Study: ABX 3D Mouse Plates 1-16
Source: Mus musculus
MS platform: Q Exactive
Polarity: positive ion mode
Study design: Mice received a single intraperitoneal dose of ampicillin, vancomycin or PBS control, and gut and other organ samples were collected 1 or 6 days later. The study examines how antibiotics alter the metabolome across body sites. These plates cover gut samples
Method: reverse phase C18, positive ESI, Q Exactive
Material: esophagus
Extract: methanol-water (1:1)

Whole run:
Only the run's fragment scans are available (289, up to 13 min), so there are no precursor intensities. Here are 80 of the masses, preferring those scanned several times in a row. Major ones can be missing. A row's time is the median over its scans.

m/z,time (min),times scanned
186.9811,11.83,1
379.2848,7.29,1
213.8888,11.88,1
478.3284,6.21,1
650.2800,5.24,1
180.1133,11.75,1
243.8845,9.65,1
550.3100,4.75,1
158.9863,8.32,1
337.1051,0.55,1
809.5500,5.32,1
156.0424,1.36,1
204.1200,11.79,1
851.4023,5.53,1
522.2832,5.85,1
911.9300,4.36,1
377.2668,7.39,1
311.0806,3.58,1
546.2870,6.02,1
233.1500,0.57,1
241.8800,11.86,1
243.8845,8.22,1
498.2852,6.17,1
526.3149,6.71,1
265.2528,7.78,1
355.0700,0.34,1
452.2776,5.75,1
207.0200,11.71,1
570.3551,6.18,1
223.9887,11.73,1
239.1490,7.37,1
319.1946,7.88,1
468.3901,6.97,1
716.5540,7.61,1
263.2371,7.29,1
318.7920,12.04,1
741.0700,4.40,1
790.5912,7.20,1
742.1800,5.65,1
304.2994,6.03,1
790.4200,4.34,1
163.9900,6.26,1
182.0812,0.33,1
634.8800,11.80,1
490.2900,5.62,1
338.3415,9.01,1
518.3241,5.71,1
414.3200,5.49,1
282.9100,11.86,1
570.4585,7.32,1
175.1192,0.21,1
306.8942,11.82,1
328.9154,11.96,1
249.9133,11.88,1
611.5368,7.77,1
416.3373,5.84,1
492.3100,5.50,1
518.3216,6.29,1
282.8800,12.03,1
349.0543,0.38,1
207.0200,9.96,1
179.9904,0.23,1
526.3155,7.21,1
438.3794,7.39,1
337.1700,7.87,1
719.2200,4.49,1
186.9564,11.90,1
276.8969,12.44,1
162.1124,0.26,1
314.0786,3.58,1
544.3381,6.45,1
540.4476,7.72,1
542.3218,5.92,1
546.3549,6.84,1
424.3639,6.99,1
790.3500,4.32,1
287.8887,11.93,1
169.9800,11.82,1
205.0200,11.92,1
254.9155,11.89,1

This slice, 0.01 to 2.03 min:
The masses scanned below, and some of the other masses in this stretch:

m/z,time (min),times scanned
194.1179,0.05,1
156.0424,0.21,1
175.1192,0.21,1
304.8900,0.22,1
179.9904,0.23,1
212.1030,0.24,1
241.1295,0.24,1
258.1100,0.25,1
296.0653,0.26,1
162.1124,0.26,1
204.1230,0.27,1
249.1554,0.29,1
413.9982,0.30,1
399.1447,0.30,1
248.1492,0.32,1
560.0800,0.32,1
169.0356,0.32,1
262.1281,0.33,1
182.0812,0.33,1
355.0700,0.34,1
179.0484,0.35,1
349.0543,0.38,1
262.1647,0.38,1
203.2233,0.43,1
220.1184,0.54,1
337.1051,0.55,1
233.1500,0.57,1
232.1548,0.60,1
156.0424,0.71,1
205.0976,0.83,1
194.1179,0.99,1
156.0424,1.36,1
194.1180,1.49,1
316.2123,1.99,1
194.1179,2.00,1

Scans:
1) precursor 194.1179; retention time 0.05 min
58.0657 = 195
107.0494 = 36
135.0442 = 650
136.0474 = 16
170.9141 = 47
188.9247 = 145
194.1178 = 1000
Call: [M]+ of C11H16NO2; a weak lead is (4-carboxyphenyl)methyl-trimethylazanium, C[N+](C)(C)Cc1ccc(C(=O)O)cc1 or something close to it. (p = 0.52). Class: Benzene and substituted derivatives.
Structure candidates for C11H16NO2 [M]+, most likely first: (4-carboxyphenyl)methyl-trimethylazanium, C[N+](C)(C)Cc1ccc(C(=O)O)cc1: 39%; (3-carboxyphenyl)methyl-trimethylazanium, C[N+](C)(C)Cc1cccc(C(=O)O)c1: 3%; not listed: 58%
Annotated peaks: 58.0657 C3H8N+; 107.0494 C7H7O+; 135.0442 C8H7O2+; 194.1178 C11H16NO2+ (precursor)

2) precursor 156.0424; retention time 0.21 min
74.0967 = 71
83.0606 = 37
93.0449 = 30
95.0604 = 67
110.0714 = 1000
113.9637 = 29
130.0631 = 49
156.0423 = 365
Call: Reads as inorganic or metal-containing ion. A better scan would help confirm this. (p = 0.71)

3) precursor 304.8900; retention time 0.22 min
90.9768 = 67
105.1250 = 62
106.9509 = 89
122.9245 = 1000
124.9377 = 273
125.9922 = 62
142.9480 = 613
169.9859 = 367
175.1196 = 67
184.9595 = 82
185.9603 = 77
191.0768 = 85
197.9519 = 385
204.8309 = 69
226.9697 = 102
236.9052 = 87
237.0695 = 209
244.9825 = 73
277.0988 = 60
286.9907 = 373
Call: Reads as inorganic or metal-containing ion. (p = 0.80)

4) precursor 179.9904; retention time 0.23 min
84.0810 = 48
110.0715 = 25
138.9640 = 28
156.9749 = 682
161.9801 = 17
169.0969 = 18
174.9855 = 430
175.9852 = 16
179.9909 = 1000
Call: Reads as inorganic or metal-containing ion. (p = 0.80)

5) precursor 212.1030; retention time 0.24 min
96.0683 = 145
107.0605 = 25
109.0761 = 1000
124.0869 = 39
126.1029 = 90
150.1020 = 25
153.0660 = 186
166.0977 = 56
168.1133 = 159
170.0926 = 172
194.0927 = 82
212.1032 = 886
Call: Likely N-Acetyl-3-methylhistidine, CC(=O)NC(Cc1cncn1C)C(=O)O (C9H13N3O3, [M+H]+). (p = 0.71). Class: Carboxylic acids and derivatives.
Structure candidates for C9H13N3O3 [M+H]+, most likely first: N-Acetyl-3-methylhistidine, CC(=O)NC(Cc1cncn1C)C(=O)O: 71%; N-Acetyl-1-methyl-histidine, CC(=O)NC(Cc1cn(C)cn1)C(=O)O: 7%; not listed: 22%
Annotated peaks: 109.0761 C6H9N2+; 126.1029 C6H12N3+; 153.0660 C7H9N2O2+ from *C(Cc1cncn1C)C(=O)O; 166.0977 C8H12N3O+; 168.1133 C8H14N3O+; 170.0926 C7H12N3O2+; 194.0927 C9H12N3O2+; 212.1032 C9H14N3O3+ (precursor)

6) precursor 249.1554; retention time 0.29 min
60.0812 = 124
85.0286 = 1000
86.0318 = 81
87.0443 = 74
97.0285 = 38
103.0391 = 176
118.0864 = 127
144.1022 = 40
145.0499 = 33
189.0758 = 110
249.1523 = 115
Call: Candidate ion formulas, none certain: C9H21N4O4+, score 0.75. If right, neutral C9H20N4O4, [M+H]+. Under C9H21N4O4+: assigned ions: 144.1022 C7H14NO2+, 118.0864 C5H12NO2+, 103.0391 C4H7O3+, 87.0443 C4H7O2+, 85.0286 C4H5O2+, 60.0812 C3H10N+.

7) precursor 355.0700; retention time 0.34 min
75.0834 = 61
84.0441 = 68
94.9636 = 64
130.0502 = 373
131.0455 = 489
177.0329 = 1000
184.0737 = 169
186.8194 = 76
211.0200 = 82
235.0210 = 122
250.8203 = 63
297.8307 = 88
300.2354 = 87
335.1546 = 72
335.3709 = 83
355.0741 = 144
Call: Small ions: 130.0502 C5H8NO3+, 84.0441 C4H6NO+.

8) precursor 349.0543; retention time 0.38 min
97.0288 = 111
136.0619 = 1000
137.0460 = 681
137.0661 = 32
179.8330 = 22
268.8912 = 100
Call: Ion formula C10H14N4O8P+; adduct and structure open. This ion alone may not settle the call.

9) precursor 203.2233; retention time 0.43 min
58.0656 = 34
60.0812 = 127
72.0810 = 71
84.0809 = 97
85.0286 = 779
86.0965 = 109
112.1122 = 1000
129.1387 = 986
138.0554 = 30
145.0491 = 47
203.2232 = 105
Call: Best structure, with high confidence: Spermine, NCCCNCCCCNCCCN (C10H26N4, [M+H]+). Much of the strong signal is not assigned to this ion.

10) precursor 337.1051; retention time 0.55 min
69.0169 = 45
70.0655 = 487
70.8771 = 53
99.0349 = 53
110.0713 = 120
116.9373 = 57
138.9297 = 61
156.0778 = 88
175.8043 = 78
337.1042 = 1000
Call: Small ions: 110.0713 C5H8N3+, 70.0655 C4H8N+. Possible markers: 110.0713 (histidine immonium), 70.0655 (proline immonium).

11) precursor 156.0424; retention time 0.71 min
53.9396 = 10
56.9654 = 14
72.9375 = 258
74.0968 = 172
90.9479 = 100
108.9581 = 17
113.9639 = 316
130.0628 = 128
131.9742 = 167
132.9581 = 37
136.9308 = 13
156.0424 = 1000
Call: Reads as inorganic or metal-containing ion. A better scan would help confirm this. (p = 0.78)

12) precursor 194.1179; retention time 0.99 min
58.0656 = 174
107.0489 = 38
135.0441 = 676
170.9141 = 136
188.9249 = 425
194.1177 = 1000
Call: [M]+ of C11H16NO2; a weak lead is (4-carboxyphenyl)methyl-trimethylazanium, C[N+](C)(C)Cc1ccc(C(=O)O)cc1 or something close to it. (p = 0.52). Class: Benzene and substituted derivatives.
Structure candidates for C11H16NO2 [M]+, most likely first: (4-carboxyphenyl)methyl-trimethylazanium, C[N+](C)(C)Cc1ccc(C(=O)O)cc1: 43%; (3-carboxyphenyl)methyl-trimethylazanium, C[N+](C)(C)Cc1cccc(C(=O)O)c1: 3%; not listed: 54%
Annotated peaks: 58.0656 C3H8N+; 107.0489 C7H7O+; 135.0441 C8H7O2+; 194.1177 C11H16NO2+ (precursor)

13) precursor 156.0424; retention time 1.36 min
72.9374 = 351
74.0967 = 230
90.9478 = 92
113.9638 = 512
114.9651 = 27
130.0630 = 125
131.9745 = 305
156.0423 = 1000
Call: Reads as inorganic or metal-containing ion. A better scan would help confirm this. (p = 0.78)

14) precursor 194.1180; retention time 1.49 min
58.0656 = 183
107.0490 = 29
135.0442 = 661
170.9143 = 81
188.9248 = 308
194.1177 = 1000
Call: [M]+ of C11H16NO2; a weak lead is (4-carboxyphenyl)methyl-trimethylazanium, C[N+](C)(C)Cc1ccc(C(=O)O)cc1 or something close to it. (p = 0.52). Class: Benzene and substituted derivatives.
Structure candidates for C11H16NO2 [M]+, most likely first: (4-carboxyphenyl)methyl-trimethylazanium, C[N+](C)(C)Cc1ccc(C(=O)O)cc1: 43%; (3-carboxyphenyl)methyl-trimethylazanium, C[N+](C)(C)Cc1cccc(C(=O)O)c1: 3%; not listed: 54%
Annotated peaks: 58.0656 C3H8N+; 107.0490 C7H7O+; 135.0442 C8H7O2+; 194.1177 C11H16NO2+ (precursor)

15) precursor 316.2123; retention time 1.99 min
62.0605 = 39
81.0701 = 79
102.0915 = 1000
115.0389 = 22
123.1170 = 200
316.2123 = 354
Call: C16H30NO5+; most likely C16H29NO5 as [M+H]+. No structure assigned. (p = 0.89). Class: Fatty Acyls.
Structure candidates for C16H29NO5 [M+H]+, most likely first: COC(=O)CCC(=O)OCCN1C(C)(C)CC(O)CC1(C)C: 11%; CC1(C)CC(OC(=O)CCCC(=O)O)CC(C)(C)N1CCO (in silico): 3%; COC(=O)CCC(=O)OC1CC(C)(C)N(CCO)C(C)(C)C1 (in silico): 3%; not listed: 83%
Annotated peaks: 81.0701 C6H9+; 102.0915 C5H12NO+; 123.1170 C9H15+; 316.2123 C16H30NO5+ (precursor)

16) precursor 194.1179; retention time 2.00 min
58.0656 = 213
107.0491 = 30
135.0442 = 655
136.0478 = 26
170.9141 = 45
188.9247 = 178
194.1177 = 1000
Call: [M]+ of C11H16NO2; a weak lead is (4-carboxyphenyl)methyl-trimethylazanium, C[N+](C)(C)Cc1ccc(C(=O)O)cc1 or something close to it. (p = 0.52). Class: Benzene and substituted derivatives.
Structure candidates for C11H16NO2 [M]+, most likely first: (4-carboxyphenyl)methyl-trimethylazanium, C[N+](C)(C)Cc1ccc(C(=O)O)cc1: 43%; (3-carboxyphenyl)methyl-trimethylazanium, C[N+](C)(C)Cc1cccc(C(=O)O)c1: 3%; not listed: 54%
Annotated peaks: 58.0656 C3H8N+; 107.0491 C7H7O+; 135.0442 C8H7O2+; 194.1177 C11H16NO2+ (precursor)

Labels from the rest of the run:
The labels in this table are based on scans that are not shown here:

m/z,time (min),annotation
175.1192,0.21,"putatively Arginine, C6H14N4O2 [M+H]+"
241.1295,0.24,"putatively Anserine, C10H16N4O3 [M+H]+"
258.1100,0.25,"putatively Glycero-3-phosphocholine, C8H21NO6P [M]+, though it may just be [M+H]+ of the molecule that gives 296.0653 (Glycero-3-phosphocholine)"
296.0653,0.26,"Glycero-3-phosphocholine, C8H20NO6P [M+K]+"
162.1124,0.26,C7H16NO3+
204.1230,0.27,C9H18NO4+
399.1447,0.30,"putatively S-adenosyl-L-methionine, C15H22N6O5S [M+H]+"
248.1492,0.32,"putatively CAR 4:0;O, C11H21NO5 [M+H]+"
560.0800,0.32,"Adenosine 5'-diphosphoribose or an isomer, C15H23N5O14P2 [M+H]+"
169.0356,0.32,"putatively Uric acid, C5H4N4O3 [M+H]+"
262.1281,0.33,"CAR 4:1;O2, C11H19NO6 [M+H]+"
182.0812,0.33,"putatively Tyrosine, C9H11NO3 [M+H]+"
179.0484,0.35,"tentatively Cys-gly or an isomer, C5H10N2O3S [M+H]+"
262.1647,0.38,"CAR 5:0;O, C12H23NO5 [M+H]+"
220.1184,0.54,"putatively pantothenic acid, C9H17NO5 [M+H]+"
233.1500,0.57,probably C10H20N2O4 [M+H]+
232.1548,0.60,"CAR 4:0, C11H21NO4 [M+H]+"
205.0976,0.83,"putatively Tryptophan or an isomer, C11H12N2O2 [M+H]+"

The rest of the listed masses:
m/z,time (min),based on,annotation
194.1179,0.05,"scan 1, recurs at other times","tentatively (4-carboxyphenyl)methyl-trimethylazanium or an isomer, C11H16NO2 [M]+, usually a lab contaminant (perhaps background, or a peak's tail)"
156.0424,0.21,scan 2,probably an inorganic or metal-containing ion
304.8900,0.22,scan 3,probably an inorganic or metal-containing ion
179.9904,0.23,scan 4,probably an inorganic or metal-containing ion
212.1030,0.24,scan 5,"likely N-Acetyl-3-methylhistidine, C9H13N3O3 [M+H]+"
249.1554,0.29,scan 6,no label
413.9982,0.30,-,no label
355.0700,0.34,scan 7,no label
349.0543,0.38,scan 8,probably C10H14N4O8P+
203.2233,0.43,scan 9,"likely Spermine, C10H26N4 [M+H]+ (the spectrum may be mixed)"
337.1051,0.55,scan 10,no label
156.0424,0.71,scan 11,probably an inorganic or metal-containing ion
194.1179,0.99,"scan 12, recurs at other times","tentatively (4-carboxyphenyl)methyl-trimethylazanium or an isomer, C11H16NO2 [M]+, usually a lab contaminant (perhaps background, or a peak's tail)"
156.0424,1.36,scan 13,probably an inorganic or metal-containing ion
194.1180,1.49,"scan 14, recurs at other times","tentatively (4-carboxyphenyl)methyl-trimethylazanium or an isomer, C11H16NO2 [M]+, usually a lab contaminant (perhaps background, or a peak's tail)"
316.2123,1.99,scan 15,probably C16H29NO5 [M+H]+
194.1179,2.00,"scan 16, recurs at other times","tentatively (4-carboxyphenyl)methyl-trimethylazanium or an isomer, C11H16NO2 [M]+, usually a lab contaminant (perhaps background, or a peak's tail)"